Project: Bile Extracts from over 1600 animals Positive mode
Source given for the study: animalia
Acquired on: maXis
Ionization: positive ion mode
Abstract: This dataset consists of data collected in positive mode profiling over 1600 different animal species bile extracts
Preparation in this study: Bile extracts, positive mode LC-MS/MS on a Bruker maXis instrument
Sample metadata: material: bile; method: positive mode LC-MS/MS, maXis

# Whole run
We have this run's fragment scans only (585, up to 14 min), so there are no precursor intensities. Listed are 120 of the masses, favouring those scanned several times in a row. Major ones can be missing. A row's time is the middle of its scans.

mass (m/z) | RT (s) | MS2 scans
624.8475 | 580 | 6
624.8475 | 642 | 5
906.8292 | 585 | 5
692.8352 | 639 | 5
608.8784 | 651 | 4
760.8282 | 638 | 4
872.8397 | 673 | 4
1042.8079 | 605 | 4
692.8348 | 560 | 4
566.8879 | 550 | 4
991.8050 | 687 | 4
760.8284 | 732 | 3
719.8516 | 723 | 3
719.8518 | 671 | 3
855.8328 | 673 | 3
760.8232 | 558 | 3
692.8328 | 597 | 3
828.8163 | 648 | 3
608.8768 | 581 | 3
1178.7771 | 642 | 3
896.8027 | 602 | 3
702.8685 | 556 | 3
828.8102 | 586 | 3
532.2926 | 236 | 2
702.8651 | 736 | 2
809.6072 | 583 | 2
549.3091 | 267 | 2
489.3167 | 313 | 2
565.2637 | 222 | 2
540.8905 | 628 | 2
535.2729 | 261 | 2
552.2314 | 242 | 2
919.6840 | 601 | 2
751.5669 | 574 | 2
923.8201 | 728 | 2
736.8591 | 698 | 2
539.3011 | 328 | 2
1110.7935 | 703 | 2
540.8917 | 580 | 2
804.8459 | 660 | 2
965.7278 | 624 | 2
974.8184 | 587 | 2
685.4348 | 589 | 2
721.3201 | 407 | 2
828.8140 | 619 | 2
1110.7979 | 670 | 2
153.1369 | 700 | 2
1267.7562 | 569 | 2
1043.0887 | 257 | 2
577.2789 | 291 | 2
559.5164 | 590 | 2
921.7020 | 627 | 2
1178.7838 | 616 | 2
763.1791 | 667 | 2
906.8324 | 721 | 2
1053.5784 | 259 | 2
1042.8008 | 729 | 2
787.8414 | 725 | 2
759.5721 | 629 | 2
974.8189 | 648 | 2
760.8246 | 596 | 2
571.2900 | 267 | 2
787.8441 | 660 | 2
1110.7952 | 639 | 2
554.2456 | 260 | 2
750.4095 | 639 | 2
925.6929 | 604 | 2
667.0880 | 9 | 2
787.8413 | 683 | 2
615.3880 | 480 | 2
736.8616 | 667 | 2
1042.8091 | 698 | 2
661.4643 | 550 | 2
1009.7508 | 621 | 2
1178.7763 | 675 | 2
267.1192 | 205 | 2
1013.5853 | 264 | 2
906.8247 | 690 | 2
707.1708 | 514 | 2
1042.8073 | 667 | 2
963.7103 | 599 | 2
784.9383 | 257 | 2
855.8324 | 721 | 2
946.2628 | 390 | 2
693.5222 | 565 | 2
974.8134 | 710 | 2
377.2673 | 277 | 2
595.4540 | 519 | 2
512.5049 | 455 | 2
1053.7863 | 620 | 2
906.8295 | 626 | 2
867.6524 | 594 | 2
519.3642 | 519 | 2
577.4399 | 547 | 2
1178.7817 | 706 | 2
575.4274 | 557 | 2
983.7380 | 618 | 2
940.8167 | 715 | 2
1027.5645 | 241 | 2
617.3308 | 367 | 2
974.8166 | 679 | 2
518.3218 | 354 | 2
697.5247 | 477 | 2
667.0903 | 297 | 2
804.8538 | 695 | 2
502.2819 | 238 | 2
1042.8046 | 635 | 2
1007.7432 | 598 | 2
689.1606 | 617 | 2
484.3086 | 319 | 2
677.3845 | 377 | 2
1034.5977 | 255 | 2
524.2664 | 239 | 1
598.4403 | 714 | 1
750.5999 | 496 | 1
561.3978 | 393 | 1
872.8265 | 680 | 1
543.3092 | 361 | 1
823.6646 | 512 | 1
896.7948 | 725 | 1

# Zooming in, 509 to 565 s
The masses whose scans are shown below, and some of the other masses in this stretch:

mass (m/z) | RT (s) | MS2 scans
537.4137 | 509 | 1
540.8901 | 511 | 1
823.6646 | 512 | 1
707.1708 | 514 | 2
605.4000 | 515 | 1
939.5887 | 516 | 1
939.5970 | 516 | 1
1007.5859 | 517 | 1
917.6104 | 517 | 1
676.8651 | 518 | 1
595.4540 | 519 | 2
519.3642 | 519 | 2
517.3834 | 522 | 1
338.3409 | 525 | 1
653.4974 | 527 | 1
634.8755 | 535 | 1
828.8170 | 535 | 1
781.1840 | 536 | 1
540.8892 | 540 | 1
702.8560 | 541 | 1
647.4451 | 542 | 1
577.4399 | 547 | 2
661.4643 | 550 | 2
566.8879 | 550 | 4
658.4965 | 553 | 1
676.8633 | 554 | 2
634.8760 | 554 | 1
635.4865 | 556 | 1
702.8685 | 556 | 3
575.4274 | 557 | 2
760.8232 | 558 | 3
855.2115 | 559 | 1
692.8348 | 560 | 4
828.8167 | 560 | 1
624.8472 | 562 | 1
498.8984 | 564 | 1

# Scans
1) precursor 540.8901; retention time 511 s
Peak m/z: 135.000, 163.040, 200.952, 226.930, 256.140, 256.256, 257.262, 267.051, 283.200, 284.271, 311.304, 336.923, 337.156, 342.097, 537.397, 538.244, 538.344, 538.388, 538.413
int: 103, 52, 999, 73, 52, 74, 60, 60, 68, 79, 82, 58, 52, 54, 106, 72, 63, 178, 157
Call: Reads as inorganic or metal-containing ion. This scan alone may not settle the call.

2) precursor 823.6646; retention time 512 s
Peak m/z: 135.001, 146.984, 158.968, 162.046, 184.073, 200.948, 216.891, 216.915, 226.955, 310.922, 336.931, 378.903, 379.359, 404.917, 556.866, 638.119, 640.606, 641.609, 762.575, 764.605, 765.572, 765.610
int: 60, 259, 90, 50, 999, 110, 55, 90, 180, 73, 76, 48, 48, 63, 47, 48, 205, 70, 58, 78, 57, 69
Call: Tentatively the lipid SM 43:4;O2 (C48H91N2O6P, [M+H]+).
Fragment ions:
- 146.984 C4H4O4P+
- 184.073 C5H15NO4P+
- 379.359 C25H47O2+
- 765.610 C46H86O6P+ (loss of C2H6N2)

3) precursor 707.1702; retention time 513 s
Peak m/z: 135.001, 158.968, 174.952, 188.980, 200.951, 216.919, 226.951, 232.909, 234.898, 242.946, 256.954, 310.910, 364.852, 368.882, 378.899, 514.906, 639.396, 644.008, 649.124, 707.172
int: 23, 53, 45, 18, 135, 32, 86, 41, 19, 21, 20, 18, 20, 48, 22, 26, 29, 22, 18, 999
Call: Reads as siloxane background ion. This scan alone may not settle the call.

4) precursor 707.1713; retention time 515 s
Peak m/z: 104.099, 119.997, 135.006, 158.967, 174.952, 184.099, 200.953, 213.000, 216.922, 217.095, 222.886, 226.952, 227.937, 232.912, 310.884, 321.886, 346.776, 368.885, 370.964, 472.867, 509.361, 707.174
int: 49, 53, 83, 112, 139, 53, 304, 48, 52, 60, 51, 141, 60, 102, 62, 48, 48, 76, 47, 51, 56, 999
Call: Reads as siloxane background ion. This scan alone may not settle the call.

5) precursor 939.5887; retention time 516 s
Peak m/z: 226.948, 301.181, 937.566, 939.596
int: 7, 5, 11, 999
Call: Best ion formula, uncertain: C51H88O13P+. This scan alone may not settle the call.

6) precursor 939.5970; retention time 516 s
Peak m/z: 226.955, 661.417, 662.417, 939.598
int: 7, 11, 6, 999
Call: Best ion formula, uncertain: C51H88O13P+. This scan alone may not settle the call.

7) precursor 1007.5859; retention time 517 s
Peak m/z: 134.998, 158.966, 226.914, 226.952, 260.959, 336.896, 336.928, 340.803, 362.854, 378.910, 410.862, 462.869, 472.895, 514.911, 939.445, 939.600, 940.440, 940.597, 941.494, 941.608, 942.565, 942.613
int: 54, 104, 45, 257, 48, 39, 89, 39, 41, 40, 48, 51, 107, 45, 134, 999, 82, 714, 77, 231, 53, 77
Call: Best ion formula, uncertain: C52H89NaO15P+. Another ion of the same compound would help confirm this.

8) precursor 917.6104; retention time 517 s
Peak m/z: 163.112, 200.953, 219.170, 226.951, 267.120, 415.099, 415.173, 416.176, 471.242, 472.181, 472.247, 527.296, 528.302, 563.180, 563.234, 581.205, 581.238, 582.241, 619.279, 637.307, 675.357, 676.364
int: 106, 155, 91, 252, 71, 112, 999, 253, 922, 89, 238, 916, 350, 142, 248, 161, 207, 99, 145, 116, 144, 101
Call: Best ion formula, uncertain: C56H85O10+.
Fragment ions:
- 163.112 C11H15O+
- 267.120 C14H19O5+
- 415.173 C23H27O7+
- 527.296 C31H43O7+
- 581.238 C32H37O10+
- 675.357 C40H51O9+
Structure candidates for C56H84O10 [M+H]+, most likely first:
- CC(C)(C)c1cc(CCC(=O)OCC(CO)(COC(=O)CCc2cc(C(C)(C)C)c(O)c(C(C)(C)C)c2)COC(=O)CCc2cc(C(C)(C)C)c(O)c(C(C)(C)C)c2)cc(C(C)(C)C)c1O (41%)
- none of these (59%)

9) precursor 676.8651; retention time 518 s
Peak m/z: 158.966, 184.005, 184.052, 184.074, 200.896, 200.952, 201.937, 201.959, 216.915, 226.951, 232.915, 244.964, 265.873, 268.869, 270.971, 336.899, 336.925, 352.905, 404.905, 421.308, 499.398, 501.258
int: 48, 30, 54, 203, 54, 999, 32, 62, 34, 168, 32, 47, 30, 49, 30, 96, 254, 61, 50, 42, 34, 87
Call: Reads as inorganic or metal-containing ion.

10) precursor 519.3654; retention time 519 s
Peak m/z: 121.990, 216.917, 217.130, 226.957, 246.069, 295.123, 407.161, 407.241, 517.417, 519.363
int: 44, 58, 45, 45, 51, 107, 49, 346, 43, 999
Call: Best ion formula, uncertain: C29H52NaO6+. This scan alone may not settle the call.

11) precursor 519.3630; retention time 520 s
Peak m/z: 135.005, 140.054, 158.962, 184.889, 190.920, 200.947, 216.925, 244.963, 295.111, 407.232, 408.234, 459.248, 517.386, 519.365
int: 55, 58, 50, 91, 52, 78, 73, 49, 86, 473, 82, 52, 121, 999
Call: Best ion formula, uncertain: C29H52NaO6+. This scan alone may not settle the call.

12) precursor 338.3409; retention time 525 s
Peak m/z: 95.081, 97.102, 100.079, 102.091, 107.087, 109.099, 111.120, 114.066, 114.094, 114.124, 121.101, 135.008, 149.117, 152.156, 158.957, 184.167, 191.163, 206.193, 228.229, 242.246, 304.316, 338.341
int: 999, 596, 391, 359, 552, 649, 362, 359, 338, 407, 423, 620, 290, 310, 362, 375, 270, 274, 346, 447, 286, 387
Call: C22H44NO+; most likely C22H43NO as [M+H]+. No structure assigned. Some main peaks are unassigned, so the spectrum may be mixed.

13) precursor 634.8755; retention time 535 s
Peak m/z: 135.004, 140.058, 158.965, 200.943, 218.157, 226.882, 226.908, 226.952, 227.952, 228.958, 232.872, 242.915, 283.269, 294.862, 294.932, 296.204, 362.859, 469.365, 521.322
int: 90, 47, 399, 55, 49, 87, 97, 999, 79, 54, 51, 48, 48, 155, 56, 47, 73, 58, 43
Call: Reads as salt cluster ion. This scan alone may not settle the call.

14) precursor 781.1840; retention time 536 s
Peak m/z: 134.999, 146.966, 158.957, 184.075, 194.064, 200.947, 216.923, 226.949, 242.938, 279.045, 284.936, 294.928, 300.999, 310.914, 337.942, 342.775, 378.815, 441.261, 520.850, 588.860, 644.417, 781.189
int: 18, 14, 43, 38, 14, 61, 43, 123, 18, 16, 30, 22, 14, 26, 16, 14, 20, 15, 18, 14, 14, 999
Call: Reads as siloxane background ion. This scan alone may not settle the call.

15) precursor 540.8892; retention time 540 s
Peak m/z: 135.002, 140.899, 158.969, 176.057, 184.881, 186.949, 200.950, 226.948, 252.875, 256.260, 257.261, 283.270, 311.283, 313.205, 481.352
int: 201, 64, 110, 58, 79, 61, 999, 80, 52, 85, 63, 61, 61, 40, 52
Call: Reads as inorganic or metal-containing ion.

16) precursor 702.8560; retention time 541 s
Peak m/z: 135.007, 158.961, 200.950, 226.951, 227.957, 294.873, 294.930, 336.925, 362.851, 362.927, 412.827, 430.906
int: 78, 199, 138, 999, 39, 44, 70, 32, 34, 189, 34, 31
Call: Reads as salt cluster ion (C7H14O21P2Na9+).

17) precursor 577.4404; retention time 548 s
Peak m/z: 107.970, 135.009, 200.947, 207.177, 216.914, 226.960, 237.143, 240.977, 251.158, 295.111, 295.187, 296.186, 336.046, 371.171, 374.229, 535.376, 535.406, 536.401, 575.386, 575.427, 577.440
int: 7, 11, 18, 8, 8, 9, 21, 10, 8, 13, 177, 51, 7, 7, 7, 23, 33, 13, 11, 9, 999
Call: Best ion formula, uncertain: C35H61O6+. This scan alone may not settle the call.
Fragment ions:
- 295.187 C17H27O4+
- 577.440 C35H61O6+ precursor

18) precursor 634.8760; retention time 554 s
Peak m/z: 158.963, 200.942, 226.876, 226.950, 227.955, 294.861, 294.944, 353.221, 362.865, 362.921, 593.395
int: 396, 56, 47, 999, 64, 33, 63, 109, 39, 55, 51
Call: Reads as salt cluster ion.

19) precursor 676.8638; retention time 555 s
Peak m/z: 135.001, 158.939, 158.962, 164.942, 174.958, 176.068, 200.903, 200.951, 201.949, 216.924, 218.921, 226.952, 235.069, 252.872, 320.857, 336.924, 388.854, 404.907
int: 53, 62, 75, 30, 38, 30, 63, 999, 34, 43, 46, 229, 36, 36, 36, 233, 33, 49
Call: Reads as inorganic or metal-containing ion.

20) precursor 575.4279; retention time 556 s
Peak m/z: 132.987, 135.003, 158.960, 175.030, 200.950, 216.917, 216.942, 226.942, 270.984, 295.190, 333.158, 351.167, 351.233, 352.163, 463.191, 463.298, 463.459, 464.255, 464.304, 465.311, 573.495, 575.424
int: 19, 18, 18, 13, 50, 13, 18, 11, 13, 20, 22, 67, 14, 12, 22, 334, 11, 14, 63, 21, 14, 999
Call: C33H60NaO6+; most likely C33H60O6 as [M+Na]+. No structure assigned. This scan alone may not settle the call.
Fragment ions:
- 463.298 C25H44NaO6+ (loss of C8H16)
- 575.424 C33H60NaO6+ precursor
Structure candidates for C33H60O6 [M+Na]+, most likely first:
- tris(2-ethylhexyl) cyclohexane-1,2,4-tricarboxylate, CCCCC(CC)COC(=O)C1CCC(C(=O)OCC(CC)CCCC)C(C(=O)OCC(CC)CCCC)C1 (22%)
- tris(2-ethylhexyl) cyclohexane-1,3,5-tricarboxylate, CCCCC(CC)COC(=O)C1CC(C(=O)OCC(CC)CCCC)CC(C(=O)OCC(CC)CCCC)C1 (7%)
- tris(2-ethylhexyl) cyclohexane-1,2,3-tricarboxylate, CCCCC(CC)COC(=O)C1CCCC(C(=O)OCC(CC)CCCC)C1C(=O)OCC(CC)CCCC (3%)
- none of these (68%)

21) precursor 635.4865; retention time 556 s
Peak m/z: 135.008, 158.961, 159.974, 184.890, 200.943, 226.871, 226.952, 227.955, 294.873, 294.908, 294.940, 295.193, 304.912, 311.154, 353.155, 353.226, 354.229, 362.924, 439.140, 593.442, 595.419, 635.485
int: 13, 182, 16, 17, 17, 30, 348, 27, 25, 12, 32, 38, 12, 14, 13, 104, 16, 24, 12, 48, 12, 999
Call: Best ion formula, uncertain: C36H68NaO7+. This scan alone may not settle the call.

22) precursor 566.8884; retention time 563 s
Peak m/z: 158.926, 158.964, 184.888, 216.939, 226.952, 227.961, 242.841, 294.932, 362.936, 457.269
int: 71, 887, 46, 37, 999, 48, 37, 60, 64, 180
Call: Reads as salt cluster ion.

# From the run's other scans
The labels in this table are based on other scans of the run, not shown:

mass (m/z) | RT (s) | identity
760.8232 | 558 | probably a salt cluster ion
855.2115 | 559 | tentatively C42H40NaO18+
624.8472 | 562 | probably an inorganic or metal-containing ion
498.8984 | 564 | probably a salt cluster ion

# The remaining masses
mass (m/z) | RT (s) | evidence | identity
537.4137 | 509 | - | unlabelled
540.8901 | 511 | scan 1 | probably an inorganic or metal-containing ion
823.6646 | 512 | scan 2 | tentatively SM 43:4;O2, C48H91N2O6P [M+H]+
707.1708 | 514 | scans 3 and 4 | probably a siloxane background ion
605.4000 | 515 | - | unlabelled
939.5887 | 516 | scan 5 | tentatively C51H88O13P+
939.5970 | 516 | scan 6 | tentatively C51H88O13P+
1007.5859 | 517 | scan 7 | tentatively C52H89NaO15P+
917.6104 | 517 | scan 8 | tentatively C56H85O10+
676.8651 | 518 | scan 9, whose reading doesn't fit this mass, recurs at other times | unlabelled (perhaps background, or a peak's tail)
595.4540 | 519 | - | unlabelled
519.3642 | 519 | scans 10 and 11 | tentatively C29H52NaO6+
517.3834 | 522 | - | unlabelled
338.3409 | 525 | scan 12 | probably C22H43NO [M+H]+ (the spectrum may be mixed)
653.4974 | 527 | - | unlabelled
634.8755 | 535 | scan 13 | probably a salt cluster ion
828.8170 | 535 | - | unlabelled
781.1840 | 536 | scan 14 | probably a siloxane background ion
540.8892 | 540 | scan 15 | probably an inorganic or metal-containing ion
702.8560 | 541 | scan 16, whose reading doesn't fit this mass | unlabelled
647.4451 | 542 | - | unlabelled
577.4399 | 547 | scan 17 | tentatively C35H61O6+
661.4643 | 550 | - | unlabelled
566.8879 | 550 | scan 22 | probably a salt cluster ion
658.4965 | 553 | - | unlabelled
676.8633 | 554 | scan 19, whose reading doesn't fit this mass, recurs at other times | unlabelled (perhaps background, or a peak's tail)
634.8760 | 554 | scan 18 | probably a salt cluster ion
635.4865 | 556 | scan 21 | tentatively C36H68NaO7+
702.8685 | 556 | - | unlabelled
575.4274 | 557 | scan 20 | probably C33H60O6 [M+Na]+
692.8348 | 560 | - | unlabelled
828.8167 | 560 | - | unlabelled